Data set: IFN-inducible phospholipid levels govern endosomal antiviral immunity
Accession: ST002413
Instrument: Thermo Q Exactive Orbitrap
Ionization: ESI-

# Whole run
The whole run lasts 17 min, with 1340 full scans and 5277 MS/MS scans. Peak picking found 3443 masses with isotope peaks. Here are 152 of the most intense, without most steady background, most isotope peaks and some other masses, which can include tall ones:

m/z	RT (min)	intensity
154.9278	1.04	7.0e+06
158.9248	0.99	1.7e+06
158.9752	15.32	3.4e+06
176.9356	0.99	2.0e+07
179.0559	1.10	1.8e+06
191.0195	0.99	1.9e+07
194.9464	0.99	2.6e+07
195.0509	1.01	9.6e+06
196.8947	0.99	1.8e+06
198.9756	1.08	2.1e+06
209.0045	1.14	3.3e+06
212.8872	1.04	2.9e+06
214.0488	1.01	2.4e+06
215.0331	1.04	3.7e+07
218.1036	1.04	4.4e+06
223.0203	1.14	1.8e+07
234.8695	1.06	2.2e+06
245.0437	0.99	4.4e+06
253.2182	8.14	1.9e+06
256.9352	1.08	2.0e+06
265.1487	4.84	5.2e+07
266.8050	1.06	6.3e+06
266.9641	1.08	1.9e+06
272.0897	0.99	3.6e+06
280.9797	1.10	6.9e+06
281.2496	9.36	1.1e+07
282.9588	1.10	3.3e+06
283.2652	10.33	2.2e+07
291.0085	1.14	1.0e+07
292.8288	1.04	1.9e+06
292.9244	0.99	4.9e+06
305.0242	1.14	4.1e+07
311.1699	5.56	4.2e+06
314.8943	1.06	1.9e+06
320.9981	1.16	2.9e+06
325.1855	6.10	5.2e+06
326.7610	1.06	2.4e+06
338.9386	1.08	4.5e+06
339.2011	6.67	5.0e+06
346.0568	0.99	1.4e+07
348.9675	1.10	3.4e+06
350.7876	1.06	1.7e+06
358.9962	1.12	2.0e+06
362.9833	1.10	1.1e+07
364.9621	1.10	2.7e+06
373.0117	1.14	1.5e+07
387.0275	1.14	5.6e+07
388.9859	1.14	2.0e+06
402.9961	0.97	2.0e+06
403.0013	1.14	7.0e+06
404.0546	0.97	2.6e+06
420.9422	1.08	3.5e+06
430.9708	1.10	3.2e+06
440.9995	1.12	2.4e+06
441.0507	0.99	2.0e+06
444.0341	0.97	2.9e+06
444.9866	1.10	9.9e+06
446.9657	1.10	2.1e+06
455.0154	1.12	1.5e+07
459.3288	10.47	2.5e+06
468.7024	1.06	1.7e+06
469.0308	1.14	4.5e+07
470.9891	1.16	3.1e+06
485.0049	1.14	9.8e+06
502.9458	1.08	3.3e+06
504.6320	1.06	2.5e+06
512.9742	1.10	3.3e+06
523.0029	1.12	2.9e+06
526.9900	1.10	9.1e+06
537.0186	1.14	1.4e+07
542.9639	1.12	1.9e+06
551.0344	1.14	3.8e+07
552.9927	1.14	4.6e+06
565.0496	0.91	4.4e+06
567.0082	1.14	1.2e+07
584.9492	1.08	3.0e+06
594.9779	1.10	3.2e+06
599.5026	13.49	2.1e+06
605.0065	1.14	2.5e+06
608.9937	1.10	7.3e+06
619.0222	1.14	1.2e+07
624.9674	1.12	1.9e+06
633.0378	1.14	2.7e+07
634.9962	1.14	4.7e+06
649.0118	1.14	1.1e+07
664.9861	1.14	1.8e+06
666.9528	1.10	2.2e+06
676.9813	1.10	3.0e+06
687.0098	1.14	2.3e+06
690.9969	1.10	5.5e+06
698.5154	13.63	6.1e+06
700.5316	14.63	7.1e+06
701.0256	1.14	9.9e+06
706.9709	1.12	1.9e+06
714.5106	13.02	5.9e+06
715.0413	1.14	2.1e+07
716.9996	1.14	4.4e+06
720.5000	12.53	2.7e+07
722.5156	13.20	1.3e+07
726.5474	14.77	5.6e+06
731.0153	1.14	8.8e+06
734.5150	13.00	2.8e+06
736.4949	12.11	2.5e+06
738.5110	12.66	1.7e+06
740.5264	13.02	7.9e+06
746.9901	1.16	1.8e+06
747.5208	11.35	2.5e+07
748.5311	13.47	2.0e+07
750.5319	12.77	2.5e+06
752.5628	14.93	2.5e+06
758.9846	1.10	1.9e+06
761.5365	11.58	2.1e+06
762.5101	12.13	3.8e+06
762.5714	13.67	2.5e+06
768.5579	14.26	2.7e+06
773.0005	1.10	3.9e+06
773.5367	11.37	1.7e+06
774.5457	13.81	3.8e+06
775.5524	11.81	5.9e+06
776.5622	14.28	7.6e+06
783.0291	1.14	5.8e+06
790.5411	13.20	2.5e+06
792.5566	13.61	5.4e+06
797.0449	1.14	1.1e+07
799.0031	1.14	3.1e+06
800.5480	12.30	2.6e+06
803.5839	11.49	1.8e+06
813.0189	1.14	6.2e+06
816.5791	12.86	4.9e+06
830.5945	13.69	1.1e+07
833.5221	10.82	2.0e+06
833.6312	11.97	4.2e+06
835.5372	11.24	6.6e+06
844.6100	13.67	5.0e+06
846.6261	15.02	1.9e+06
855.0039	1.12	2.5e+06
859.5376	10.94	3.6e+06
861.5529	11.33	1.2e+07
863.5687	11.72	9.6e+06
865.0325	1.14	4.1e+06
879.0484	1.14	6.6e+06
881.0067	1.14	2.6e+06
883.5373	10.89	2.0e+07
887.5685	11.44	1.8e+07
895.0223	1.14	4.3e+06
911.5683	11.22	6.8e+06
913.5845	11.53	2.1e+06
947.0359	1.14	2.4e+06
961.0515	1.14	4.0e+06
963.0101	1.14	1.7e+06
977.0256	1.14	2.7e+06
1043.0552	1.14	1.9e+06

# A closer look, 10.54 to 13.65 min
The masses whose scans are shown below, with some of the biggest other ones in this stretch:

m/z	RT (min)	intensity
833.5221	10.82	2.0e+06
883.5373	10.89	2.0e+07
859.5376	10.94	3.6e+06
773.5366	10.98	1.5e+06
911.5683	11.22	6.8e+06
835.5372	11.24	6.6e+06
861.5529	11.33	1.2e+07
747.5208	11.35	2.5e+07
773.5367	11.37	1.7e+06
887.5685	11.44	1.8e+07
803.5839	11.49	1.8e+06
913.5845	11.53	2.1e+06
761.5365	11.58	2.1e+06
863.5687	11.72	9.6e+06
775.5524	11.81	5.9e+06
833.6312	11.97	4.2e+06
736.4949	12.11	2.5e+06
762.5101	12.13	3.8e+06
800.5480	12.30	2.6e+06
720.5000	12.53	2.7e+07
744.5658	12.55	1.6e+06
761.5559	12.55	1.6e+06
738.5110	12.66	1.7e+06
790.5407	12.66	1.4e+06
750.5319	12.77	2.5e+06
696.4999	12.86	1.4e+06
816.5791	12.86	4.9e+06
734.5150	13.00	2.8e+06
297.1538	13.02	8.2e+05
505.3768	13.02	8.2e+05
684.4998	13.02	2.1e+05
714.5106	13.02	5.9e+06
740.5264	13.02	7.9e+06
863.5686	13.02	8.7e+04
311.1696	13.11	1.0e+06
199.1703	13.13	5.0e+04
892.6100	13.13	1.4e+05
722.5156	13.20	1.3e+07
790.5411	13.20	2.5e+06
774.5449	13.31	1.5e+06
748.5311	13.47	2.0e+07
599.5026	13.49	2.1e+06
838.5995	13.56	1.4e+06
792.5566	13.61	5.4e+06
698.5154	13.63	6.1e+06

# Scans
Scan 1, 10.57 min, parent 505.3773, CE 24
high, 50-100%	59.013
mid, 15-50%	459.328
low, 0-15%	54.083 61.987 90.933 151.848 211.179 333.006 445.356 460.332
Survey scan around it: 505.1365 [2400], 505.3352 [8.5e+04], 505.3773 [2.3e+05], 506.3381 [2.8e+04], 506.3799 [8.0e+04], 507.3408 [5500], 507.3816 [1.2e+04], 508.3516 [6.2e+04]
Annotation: Candidate ion formulas, none certain: C28H49N4O4-, score 0.15. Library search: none.

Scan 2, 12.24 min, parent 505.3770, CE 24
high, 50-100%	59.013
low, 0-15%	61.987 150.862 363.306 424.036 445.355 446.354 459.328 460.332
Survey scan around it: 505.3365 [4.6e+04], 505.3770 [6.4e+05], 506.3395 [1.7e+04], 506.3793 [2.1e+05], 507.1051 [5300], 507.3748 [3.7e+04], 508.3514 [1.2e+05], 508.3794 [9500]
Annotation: Candidate ion formulas, none certain: C28H49N4O4-, score 0.10. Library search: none.

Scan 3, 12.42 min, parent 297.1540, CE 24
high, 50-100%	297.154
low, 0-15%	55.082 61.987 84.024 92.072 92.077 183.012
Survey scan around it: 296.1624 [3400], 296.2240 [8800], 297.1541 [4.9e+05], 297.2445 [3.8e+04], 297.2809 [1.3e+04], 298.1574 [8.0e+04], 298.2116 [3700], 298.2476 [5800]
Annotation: The ion is C16H25O3S-.

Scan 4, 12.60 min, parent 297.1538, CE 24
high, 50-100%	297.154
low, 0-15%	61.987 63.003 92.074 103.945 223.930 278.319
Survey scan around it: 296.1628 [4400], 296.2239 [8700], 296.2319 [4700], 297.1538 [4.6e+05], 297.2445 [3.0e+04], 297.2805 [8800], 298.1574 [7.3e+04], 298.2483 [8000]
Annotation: The ion is C16H25O3S-. This scan alone may not settle the call.

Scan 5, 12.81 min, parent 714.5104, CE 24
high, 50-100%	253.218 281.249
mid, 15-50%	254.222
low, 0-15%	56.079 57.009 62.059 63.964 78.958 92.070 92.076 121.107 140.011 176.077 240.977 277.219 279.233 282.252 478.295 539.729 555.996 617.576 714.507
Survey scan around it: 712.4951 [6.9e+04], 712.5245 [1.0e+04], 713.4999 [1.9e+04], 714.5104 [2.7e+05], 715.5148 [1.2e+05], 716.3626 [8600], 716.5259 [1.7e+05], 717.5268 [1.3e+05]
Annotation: Fragments are those of a phosphatidylethanolamine. Mass fits PE 16:1_18:1, C39H74NO8P, as [M-H]-.
Peaks:
- 714.507 C39H73NO8P- (precursor)
- 281.249 C18H33O2-
- 279.233 C18H31O2-
- 277.219 C18H29O2-
- 253.218 C16H29O2-

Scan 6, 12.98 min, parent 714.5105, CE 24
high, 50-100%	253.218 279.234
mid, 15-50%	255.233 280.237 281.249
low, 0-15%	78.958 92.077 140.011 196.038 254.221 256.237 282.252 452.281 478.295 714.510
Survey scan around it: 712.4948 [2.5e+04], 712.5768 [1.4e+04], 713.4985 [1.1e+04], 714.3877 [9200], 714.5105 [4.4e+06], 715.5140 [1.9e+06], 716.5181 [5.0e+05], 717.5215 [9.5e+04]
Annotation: Level 3: PE 34:2 | C39H74NO8P | [M-H]-.
Peaks:
- 714.510 C39H73NO8P- (precursor)
- 281.249 C18H33O2-
- 279.234 C18H31O2-
- 255.233 C16H31O2-
- 253.218 C16H29O2-

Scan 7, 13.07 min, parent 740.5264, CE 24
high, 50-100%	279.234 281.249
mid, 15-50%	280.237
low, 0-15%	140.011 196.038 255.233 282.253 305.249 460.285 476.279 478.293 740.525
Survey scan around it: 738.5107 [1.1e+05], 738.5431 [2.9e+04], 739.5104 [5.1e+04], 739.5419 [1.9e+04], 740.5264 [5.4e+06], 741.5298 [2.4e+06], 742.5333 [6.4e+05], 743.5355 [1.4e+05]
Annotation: Fragments are those of a phosphatidylethanolamine. Mass fits PE 18:1_18:2, C41H76NO8P, as [M-H]-.
Peaks:
- 740.525 C41H75NO8P- (precursor)
- 305.249 C20H33O2-
- 281.249 C18H33O2-
- 279.234 C18H31O2-

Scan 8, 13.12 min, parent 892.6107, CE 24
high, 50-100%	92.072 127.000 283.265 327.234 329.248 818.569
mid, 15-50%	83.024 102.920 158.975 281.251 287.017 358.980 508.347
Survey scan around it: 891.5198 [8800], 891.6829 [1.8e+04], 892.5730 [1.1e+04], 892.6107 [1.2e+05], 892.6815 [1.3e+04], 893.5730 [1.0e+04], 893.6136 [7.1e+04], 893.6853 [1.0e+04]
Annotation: Level 3: PC 40:6 | C48H84NO8P | [M+CH3COO]-.
Peaks:
- 327.234 C22H31O2-
- 287.017 C7H12O10P-
- 283.265 C18H35O2-
- 92.072 C3H10NO2-

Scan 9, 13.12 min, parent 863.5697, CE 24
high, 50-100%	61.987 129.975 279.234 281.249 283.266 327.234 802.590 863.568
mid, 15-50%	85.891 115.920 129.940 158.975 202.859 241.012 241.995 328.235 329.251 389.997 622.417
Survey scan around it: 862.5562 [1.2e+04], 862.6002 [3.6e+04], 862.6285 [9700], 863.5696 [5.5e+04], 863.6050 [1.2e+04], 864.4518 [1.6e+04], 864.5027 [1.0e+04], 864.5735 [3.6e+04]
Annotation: phosphatidylinositol; PI 18:0_18:1; C45H85O13P; [M-H]-.
Peaks:
- 863.568 C45H84O13P- (precursor)
- 327.234 C22H31O2-
- 281.249 C18H33O2-
- 279.234 C18H31O2-
- 241.012 C6H10O8P-

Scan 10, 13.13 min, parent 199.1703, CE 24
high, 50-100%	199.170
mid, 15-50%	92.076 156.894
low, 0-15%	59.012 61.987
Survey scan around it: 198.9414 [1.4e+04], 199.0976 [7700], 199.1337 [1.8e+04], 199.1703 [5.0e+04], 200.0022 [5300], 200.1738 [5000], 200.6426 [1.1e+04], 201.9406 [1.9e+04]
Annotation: Likely inorganic or metal-containing ion. This scan alone may not settle the call. Confidence 0.78.

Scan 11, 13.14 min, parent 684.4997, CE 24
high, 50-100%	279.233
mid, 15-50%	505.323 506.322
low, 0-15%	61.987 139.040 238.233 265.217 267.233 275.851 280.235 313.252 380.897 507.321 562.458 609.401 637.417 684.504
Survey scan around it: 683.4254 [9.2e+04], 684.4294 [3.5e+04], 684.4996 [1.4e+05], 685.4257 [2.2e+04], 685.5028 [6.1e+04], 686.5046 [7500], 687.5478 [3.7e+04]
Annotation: Tentative composition C38H71NO7P-.
Peaks:
- 684.504 C38H71NO7P- (precursor)
- 279.233 C18H31O2-
- 267.233 C17H31O2-
- 265.217 C17H29O2-
- 139.040 C7H7O3-

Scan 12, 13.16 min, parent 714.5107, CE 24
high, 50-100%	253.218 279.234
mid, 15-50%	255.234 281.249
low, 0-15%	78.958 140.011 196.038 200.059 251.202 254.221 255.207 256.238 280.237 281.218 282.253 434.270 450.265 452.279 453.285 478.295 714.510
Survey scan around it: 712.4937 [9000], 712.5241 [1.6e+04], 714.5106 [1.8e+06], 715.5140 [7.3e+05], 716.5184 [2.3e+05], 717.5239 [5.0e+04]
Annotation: PE 34:2, C39H74NO8P, [M-H]-; phosphatidylethanolamine by its class-specific fragments.
Peaks:
- 714.510 C39H73NO8P- (precursor)
- 281.249 C18H33O2-
- 279.234 C18H31O2-
- 255.234 C16H31O2-
- 253.218 C16H29O2-

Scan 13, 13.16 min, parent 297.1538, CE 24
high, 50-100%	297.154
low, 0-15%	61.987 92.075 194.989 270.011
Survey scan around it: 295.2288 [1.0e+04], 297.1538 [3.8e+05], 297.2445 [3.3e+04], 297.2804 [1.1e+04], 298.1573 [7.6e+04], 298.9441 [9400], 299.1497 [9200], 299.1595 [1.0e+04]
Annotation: The ion is C16H25O3S-. This scan alone may not settle the call.

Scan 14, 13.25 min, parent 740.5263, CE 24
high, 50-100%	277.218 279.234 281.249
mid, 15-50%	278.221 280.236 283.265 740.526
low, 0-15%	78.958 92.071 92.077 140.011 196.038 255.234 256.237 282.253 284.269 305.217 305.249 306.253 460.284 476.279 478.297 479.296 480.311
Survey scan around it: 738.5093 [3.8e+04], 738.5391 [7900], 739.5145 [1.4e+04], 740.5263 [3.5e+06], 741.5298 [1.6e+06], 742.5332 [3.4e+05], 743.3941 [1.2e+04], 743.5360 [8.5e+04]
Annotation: [M-H]- of PE 36:3, C41H76NO8P (rule-based lipid annotation).
Peaks:
- 740.526 C41H75NO8P- (precursor)
- 480.311 C23H47NO7P-
- 305.249 C20H33O2-
- 283.265 C18H35O2-
- 281.249 C18H33O2-
- 279.234 C18H31O2-
- 277.218 C18H29O2-
- 255.234 C16H31O2-
- 196.038 C5H11NO5P-

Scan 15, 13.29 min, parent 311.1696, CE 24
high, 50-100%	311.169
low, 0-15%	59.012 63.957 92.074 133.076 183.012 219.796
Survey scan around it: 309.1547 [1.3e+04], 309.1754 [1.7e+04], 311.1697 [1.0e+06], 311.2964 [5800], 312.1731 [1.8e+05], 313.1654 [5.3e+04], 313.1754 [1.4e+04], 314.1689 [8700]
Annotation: The ion is C17H27O3S-. This scan alone may not settle the call.

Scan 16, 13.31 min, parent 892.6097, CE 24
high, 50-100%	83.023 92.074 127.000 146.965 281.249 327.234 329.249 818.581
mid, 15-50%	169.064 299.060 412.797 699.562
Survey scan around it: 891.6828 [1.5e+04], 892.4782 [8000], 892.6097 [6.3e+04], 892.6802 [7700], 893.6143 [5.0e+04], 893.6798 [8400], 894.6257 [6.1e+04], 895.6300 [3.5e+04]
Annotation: Probably PC 40:6, C48H84NO8P, as [M+CH3COO]-.

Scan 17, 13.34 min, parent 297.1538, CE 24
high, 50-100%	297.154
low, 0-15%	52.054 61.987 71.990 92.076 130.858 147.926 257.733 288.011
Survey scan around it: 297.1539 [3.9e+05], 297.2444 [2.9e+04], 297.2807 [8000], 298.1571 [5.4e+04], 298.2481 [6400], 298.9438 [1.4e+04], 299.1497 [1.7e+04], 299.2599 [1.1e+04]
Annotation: The ion is C16H25O3S-. This scan alone may not settle the call.

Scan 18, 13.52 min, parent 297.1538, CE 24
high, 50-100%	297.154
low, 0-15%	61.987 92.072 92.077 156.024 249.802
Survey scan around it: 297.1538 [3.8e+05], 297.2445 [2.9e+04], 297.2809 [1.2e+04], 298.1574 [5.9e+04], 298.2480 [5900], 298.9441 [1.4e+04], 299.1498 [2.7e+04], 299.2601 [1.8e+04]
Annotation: The ion is C16H25O3S-. This scan alone may not settle the call.

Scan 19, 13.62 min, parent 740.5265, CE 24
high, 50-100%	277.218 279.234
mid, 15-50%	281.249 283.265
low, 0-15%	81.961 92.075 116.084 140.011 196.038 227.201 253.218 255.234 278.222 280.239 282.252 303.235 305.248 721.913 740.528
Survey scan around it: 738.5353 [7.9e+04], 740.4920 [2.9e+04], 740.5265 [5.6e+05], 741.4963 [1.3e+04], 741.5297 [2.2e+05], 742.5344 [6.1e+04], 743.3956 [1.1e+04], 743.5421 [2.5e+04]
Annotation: Lipid: PE 36:3 (C41H76NO8P, [M-H]-).
Peaks:
- 740.528 C41H75NO8P- (precursor)
- 283.265 C18H35O2-
- 281.249 C18H33O2-
- 279.234 C18H31O2-
- 277.218 C18H29O2-
- 255.234 C16H31O2-
- 253.218 C16H29O2-
- 227.201 C14H27O2-
- 196.038 C5H11NO5P-
- 140.011 C2H7NO4P-

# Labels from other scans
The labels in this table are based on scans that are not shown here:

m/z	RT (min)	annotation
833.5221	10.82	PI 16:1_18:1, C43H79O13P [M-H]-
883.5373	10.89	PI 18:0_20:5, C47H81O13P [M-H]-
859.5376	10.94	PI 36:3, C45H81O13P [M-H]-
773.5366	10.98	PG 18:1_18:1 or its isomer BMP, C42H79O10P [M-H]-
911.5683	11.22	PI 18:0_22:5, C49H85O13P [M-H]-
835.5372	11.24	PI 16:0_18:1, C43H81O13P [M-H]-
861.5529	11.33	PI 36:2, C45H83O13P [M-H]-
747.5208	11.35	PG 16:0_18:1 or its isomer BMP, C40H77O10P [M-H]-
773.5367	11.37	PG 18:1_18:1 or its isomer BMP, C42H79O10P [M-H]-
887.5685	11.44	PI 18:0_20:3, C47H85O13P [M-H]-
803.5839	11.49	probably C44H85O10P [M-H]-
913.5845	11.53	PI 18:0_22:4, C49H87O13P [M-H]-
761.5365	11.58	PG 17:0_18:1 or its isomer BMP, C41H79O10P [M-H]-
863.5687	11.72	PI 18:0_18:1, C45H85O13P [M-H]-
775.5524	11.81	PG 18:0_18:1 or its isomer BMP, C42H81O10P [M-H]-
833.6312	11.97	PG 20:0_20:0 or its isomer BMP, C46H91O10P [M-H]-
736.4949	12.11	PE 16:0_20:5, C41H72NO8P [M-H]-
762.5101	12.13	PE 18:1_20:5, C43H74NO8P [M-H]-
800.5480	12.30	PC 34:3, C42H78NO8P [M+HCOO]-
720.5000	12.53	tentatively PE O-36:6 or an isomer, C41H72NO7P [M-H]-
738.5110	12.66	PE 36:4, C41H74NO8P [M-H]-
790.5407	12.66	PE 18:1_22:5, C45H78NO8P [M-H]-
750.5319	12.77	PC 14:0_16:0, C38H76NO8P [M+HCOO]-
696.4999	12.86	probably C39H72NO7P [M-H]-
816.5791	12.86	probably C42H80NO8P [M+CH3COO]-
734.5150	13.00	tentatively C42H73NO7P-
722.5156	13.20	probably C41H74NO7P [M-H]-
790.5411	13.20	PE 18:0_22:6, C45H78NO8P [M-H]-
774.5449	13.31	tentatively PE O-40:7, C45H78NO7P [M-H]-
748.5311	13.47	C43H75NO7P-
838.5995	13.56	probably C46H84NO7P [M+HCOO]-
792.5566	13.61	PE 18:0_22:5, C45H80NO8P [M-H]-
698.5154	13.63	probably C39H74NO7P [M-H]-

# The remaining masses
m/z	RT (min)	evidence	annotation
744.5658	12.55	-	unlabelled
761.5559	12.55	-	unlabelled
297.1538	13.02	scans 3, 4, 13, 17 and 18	probably C16H25O3S-
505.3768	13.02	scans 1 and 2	unlabelled
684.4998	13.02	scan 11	tentatively C38H71NO7P-
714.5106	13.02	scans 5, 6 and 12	PE 16:1_18:1, C39H74NO8P [M-H]-
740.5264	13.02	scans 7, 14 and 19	PE 18:1_18:2, C41H76NO8P [M-H]-
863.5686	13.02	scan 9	PI 18:0_18:1, C45H85O13P [M-H]-
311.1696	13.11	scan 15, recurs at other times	probably C17H27O3S- (perhaps background, or a peak's tail)
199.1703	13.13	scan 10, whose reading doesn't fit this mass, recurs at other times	unlabelled (perhaps background, or a peak's tail)
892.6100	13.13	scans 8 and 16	PC 40:6, C48H84NO8P [M+CH3COO]-
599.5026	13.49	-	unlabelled